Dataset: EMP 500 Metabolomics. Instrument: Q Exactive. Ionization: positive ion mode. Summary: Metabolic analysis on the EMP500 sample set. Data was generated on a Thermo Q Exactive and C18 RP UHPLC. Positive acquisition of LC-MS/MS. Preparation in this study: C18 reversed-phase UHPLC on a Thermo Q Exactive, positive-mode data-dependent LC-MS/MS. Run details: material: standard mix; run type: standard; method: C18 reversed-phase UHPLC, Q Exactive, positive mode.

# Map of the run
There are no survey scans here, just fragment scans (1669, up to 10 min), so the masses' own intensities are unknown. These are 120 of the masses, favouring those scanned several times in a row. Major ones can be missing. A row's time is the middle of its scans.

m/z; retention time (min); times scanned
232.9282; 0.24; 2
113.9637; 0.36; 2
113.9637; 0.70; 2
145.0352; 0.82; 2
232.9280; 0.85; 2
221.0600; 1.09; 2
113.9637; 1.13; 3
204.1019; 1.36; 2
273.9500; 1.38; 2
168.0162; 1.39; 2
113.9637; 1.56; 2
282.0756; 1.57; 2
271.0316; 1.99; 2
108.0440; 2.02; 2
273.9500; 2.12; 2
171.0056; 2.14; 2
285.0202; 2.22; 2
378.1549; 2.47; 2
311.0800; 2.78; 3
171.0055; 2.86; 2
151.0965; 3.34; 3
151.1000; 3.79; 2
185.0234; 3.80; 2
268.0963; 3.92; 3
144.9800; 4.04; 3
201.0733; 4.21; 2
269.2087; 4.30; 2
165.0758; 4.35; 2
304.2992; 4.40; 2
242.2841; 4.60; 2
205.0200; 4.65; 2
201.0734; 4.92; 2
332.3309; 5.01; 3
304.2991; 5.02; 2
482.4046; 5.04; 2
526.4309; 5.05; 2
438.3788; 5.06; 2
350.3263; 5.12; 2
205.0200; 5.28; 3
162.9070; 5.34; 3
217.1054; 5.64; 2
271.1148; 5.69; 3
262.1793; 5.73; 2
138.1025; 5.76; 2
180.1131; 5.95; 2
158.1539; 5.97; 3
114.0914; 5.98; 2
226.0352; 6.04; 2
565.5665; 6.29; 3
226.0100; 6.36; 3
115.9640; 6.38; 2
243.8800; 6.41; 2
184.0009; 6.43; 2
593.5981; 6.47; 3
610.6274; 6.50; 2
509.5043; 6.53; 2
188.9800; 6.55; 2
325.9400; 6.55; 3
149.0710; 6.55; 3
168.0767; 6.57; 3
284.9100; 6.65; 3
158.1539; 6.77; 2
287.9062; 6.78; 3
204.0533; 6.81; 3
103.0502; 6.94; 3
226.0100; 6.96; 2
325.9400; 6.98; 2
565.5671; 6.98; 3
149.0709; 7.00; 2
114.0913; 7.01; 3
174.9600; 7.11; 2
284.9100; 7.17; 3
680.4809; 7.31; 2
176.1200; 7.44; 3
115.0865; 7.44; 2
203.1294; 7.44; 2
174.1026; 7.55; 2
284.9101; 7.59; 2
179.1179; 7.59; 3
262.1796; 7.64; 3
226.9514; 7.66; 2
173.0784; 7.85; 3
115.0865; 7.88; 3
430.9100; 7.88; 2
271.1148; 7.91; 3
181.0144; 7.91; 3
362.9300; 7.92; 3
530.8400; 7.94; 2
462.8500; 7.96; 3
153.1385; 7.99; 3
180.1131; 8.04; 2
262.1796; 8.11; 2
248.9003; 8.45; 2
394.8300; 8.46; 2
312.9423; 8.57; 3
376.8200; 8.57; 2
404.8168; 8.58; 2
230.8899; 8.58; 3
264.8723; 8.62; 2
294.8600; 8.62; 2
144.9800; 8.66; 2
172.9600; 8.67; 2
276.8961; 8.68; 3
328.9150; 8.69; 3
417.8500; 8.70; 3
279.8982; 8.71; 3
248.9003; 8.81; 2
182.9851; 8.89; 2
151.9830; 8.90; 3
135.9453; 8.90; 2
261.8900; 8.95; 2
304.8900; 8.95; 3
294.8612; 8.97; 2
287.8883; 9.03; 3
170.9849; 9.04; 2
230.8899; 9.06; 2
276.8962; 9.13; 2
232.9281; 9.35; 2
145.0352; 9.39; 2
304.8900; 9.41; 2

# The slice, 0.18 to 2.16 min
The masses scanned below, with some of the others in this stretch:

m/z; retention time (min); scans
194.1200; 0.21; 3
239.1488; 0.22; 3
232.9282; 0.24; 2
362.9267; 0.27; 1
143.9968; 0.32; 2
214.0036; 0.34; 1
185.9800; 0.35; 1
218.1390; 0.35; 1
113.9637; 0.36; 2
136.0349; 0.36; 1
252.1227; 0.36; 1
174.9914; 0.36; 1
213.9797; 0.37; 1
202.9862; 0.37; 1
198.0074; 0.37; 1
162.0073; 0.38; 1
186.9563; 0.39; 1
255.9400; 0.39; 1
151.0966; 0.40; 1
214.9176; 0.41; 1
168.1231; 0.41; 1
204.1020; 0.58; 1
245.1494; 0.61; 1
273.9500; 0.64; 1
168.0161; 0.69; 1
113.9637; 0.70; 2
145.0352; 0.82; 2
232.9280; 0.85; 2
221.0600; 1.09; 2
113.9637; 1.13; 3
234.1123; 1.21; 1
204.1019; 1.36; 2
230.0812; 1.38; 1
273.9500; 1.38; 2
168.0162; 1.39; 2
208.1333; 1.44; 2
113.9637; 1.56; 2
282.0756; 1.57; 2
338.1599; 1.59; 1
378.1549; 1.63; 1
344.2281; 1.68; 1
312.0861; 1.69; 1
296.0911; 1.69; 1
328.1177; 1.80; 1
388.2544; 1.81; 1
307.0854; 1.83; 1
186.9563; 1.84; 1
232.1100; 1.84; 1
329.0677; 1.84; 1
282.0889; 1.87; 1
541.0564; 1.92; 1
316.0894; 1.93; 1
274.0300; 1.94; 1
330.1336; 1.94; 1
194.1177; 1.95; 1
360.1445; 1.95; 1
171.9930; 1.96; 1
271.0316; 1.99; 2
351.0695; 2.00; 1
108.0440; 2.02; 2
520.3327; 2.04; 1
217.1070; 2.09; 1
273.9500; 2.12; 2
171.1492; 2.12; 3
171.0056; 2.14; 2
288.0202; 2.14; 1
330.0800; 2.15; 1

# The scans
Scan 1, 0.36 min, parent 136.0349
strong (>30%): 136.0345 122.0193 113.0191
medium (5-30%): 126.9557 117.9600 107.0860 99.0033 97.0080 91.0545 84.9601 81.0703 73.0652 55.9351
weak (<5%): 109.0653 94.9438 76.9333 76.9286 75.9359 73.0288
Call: Low-mass fragments fit 91.0545 C7H7+. Commonly read as 91.0545 (benzyl or tropylium), though other structures fit. No confident formula. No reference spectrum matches.

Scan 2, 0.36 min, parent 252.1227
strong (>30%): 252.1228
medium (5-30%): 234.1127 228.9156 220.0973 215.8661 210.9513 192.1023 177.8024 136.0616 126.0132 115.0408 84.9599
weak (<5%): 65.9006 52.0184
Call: Ion C13H18NO4+, likely [M+H]+ of C13H17NO4; structure open.
Structure candidates for C13H17NO4 [M+H]+, most likely first:
- 0.12 CCN1C(=O)C(C)Oc2c(OC)cc(CO)cc21
- 0.09 6-(hydroxymethyl)-4-(3-methoxypropyl)-1,4-benzoxazin-3-one, COCCCN1C(=O)COc2ccc(CO)cc21
- 0.79 not listed
Annotated peaks:
- 52.0184 C3H2N+
- 115.0408 C8H5N+•
- 136.0616 C4H10NO4+
- 192.1023 C11H14NO2+
- 220.0973 C12H14NO3+
- 234.1127 C13H16NO3+
- 252.1228 C13H18NO4+ precursor

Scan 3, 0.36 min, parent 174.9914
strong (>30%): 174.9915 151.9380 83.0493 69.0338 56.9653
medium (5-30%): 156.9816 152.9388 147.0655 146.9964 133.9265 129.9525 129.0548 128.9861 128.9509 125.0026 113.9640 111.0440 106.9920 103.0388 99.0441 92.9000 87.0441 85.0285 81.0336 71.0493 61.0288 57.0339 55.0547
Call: Neutral losses: H2O to 156.9816, CO to 146.9964, CH2O2 to 128.9861, C2H6O to 128.9509. No confident formula. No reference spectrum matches.

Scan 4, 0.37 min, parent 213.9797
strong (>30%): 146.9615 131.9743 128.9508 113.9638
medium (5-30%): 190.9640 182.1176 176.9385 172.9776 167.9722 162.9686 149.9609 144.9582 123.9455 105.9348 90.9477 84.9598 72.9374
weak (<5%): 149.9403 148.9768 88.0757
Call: Likely inorganic or metal-containing ion.

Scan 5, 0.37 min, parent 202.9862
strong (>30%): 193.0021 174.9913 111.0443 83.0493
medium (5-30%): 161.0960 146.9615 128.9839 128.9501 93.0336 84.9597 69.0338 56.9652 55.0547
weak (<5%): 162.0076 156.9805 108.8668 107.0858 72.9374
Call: Likely metal adduct ion.

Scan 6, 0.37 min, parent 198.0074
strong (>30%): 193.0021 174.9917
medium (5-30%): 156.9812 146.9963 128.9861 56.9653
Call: Likely calcium adduct ion: CaC6H8NO4+.

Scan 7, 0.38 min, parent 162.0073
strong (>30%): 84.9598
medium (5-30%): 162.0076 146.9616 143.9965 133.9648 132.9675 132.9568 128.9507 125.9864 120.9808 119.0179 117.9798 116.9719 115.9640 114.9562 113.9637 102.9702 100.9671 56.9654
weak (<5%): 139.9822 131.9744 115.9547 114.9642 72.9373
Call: Likely inorganic or metal-containing ion.

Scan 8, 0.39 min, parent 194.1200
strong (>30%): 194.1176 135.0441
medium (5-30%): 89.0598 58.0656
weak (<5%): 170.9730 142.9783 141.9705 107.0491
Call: Ion C11H16NO2+, likely [M+H]+ of C11H15NO2; structure open.
Structure candidates for C11H15NO2 [M+H]+, most likely first:
- 0.20 Butyl 4-aminobenzoate, CCCCOC(=O)c1ccc(N)cc1
- 0.04 pentyl pyridine-4-carboxylate, CCCCCOC(=O)c1ccncc1
- 0.76 not listed
Annotated peaks:
- 58.0656 C3H8N+
- 107.0491 C7H7O+
- 135.0441 C8H7O2+
- 194.1176 C11H16NO2+ precursor

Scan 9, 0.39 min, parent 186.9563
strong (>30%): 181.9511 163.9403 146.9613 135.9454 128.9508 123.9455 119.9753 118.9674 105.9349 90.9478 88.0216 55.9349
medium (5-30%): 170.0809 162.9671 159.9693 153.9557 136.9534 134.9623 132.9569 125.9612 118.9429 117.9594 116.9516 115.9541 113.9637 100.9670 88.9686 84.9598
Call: Likely inorganic or metal-containing ion.

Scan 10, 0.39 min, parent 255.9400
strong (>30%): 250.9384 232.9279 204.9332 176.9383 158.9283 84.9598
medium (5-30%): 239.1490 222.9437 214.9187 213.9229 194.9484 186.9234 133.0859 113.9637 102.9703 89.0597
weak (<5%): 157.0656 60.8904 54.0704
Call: Likely inorganic or metal-containing ion.

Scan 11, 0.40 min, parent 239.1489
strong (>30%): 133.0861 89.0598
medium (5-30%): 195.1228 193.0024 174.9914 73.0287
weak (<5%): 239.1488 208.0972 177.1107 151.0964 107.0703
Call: Likely pentaethylene glycol, OCCOCCOCCOCCOCCO (C10H22O6, [M+H]+). Likely class: Organooxygen compounds.
Structure candidates for C10H22O6 [M+H]+, most likely first:
- 0.77 pentaethylene glycol, OCCOCCOCCOCCOCCO
- 0.23 not listed
Annotated peaks:
- 73.0287 C3H5O2+
- 89.0598 C4H9O2+ from *CCOCCO
- 107.0703 C4H11O3+ from *OCCOCCO
- 133.0861 C6H13O3+ from *CCOCCOCCO
- 151.0964 C6H15O4+ from *OCCOCCOCCO
- 195.1228 C8H19O5+
- 239.1488 C10H23O6+ precursor

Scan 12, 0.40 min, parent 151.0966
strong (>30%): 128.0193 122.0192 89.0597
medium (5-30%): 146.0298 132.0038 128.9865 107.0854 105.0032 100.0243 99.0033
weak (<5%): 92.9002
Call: [M+H]+ of C6H14O4; best candidate, uncertain: Triethylene glycol, OCCOCCOCCO.

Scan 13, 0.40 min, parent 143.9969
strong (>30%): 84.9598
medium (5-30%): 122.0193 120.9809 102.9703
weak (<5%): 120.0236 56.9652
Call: Likely inorganic or metal-containing ion.

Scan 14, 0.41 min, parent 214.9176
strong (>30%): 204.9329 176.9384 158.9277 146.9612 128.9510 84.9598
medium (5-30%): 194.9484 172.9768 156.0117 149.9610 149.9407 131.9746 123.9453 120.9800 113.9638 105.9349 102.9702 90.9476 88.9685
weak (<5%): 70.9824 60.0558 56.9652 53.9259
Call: Likely inorganic or metal-containing ion.

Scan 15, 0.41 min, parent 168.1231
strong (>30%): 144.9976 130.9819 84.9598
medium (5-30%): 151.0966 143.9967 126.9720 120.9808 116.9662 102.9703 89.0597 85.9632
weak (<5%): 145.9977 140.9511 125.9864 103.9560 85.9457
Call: Comes out with scan 12, and the two masses fit one molecule, C6H14O4, as [M+H]+ there and [M+NH4]+ here. The ion is then C6H18NO4+.

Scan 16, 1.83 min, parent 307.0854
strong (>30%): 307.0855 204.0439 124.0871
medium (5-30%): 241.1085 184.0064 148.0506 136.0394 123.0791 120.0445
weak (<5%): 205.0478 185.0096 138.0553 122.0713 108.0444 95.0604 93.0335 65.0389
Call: Likely Cc1cc(C)nc(NS(=O)(=O)c2ccc(NC=O)cc2)n1 (C13H14N4O3S, [M+H]+). Likely class: Benzene and substituted derivatives.
Structure candidates for C13H14N4O3S [M+H]+, most likely first:
- 0.73 Cc1cc(C)nc(NS(=O)(=O)c2ccc(NC=O)cc2)n1
- 0.27 not listed
Annotated peaks:
- 65.0389 C5H5+
- 93.0335 C6H5O+
- 108.0444 C6H6NO+
- 120.0445 C7H6NO+ from *c1ccc(NC=O)cc1
- 122.0713 C6H8N3+ from *Nc1nc(C)cc(C)n1
- 123.0791 C6H9N3+•
- 124.0871 C6H10N3+ from *Nc1nc(C)cc(C)n1
- 136.0394 C7H6NO2+
- 138.0553 C7H8NO2+
- 148.0506 C7H6N3O+
- 184.0064 C7H6NO3S+ from *S(=O)(=O)c1ccc(NC=O)cc1
- 204.0439 C6H10N3O3S+
- 241.1085 C13H13N4O+
- 307.0855 C13H15N4O3S+ precursor

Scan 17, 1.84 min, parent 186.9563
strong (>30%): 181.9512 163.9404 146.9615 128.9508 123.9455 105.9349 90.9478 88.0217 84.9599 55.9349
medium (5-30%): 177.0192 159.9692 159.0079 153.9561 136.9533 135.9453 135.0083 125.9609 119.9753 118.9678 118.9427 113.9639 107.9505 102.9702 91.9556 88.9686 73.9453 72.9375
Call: Likely inorganic or metal-containing ion.

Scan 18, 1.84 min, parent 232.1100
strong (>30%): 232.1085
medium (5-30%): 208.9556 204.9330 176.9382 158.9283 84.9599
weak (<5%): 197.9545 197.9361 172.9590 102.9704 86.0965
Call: Likely inorganic or metal-containing ion.

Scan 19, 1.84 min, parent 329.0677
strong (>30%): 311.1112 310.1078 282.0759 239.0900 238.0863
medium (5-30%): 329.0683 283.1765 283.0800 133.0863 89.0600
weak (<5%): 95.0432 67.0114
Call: Comes out with scan 16, and together they fit one molecule, C13H14N4O3S, as [M+H]+ there and [M+Na]+ here. The ion is then C13H14N4NaO3S+.

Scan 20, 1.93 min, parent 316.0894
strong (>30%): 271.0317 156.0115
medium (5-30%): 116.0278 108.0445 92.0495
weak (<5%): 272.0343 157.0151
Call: Neutral losses: C2H7N to 271.0317. Low-mass fragments fit 92.0495 C6H6N+. No confident formula. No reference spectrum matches.

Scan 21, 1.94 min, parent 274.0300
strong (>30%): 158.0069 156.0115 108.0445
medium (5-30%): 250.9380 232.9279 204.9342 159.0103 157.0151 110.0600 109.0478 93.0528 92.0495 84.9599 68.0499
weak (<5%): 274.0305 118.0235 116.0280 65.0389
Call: Low-mass fragments fit 92.0495 C6H6N+, 68.0499 C4H6N+. No confident formula. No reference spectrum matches.

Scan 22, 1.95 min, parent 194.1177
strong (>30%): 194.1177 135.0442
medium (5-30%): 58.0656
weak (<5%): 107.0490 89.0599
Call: Ion C11H16NO2+, likely [M]+ of C11H16NO2; structure open.
Structure candidates for C11H16NO2 [M]+, most likely first:
- 0.57 (4-carboxyphenyl)methyl-trimethylazanium, C[N+](C)(C)Cc1ccc(C(=O)O)cc1
- 0.06 (3-carboxyphenyl)methyl-trimethylazanium, C[N+](C)(C)Cc1cccc(C(=O)O)c1
- 0.37 not listed
Annotated peaks:
- 58.0656 C3H8N+
- 107.0490 C7H7O+
- 135.0442 C8H7O2+
- 194.1177 C11H16NO2+ precursor

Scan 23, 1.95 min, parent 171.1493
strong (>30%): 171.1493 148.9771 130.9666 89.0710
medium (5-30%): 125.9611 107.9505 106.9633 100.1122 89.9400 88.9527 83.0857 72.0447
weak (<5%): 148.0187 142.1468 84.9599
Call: Tentative composition C9H19N2O+. Much of the strong signal is not assigned to this ion.

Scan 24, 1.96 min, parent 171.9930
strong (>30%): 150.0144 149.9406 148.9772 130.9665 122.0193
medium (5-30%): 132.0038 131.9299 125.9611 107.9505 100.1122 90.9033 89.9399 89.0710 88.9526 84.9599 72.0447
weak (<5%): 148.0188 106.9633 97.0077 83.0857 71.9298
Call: Likely iron adduct ion: FeC4H8N2O2+.

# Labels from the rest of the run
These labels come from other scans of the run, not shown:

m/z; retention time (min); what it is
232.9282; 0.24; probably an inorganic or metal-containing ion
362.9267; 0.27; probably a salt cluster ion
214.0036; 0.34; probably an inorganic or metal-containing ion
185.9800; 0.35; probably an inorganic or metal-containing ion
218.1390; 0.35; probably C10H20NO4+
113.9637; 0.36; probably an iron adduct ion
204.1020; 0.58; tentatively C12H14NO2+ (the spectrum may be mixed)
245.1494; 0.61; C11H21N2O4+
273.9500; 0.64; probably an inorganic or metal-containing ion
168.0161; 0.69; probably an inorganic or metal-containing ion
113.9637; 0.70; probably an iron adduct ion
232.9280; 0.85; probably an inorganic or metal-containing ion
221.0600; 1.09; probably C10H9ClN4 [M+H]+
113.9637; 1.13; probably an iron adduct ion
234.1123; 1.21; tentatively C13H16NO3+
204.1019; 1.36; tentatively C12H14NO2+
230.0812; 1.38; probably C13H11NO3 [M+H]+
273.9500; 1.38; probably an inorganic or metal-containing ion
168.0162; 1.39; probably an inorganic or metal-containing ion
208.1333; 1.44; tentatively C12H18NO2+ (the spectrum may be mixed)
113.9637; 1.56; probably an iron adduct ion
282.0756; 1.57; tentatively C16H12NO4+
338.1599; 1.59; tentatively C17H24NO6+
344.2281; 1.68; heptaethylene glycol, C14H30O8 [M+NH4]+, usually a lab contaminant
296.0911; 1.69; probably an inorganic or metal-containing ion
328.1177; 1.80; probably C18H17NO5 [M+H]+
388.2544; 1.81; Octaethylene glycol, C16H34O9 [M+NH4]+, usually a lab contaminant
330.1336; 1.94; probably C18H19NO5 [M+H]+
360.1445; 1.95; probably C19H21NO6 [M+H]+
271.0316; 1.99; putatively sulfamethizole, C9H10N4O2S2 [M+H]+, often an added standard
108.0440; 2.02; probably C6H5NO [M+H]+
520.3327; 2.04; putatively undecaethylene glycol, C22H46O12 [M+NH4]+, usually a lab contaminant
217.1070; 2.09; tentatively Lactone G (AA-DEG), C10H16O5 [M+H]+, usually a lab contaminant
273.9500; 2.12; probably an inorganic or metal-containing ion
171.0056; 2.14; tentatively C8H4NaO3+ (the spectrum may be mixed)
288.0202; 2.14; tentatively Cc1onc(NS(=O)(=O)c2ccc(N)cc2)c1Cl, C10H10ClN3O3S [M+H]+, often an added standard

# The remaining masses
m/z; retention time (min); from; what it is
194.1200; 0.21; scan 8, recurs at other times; probably C11H15NO2 [M+H]+ (perhaps background, or a peak's tail)
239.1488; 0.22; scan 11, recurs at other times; likely pentaethylene glycol, C10H22O6 [M+H]+, usually a lab contaminant (perhaps background, or a peak's tail)
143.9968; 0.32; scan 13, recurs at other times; probably an inorganic or metal-containing ion (perhaps background, or a peak's tail)
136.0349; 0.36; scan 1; unknown
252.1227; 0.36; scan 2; probably C13H17NO4 [M+H]+
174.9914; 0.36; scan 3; unknown
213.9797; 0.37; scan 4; probably an inorganic or metal-containing ion
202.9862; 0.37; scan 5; probably a metal adduct ion
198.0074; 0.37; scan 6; probably a calcium adduct ion
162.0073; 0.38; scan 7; probably an inorganic or metal-containing ion
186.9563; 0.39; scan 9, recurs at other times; probably an inorganic or metal-containing ion (perhaps background, or a peak's tail)
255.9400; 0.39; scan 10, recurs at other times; probably an inorganic or metal-containing ion (perhaps background, or a peak's tail)
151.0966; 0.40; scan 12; tentatively Triethylene glycol, C6H14O4 [M+H]+, usually a lab contaminant
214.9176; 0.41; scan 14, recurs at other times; probably an inorganic or metal-containing ion (perhaps background, or a peak's tail)
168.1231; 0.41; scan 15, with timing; probably [M+NH4]+ of the molecule that gives 151.0966 (tentatively Triethylene glycol), usually a lab contaminant
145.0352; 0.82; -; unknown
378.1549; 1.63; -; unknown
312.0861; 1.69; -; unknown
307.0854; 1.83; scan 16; likely Cc1cc(C)nc(NS(=O)(=O)c2ccc(NC=O)cc2)n1, C13H14N4O3S [M+H]+
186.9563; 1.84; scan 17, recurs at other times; probably an inorganic or metal-containing ion (perhaps background, or a peak's tail)
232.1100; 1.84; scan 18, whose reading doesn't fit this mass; unknown
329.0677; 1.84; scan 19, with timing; probably [M+Na]+ of the molecule that gives 307.0854 (likely Cc1cc(C)nc(NS(=O)(=O)c2ccc(NC=O)cc2)n1)
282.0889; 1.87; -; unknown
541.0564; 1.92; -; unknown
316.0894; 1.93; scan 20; unknown
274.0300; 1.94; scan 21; unknown
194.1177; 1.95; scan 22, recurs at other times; probably C11H16NO2 [M]+ (perhaps background, or a peak's tail)
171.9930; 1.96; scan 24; probably an iron adduct ion
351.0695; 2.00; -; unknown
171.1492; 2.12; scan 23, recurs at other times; tentatively C9H19N2O+ (the spectrum may be mixed) (perhaps background, or a peak's tail)
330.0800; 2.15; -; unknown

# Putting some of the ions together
- At 0.40 min, 2 masses probably come from one molecule, tentatively Triethylene glycol (C6H14O4), usually a lab contaminant: 151.0966 [M+H]+ and 168.1231 [M+NH4]+.
- At 1.83 min, 2 masses probably come from one molecule, likely Cc1cc(C)nc(NS(=O)(=O)c2ccc(NC=O)cc2)n1 (C13H14N4O3S): 307.0854 [M+H]+ and 329.0677 [M+Na]+.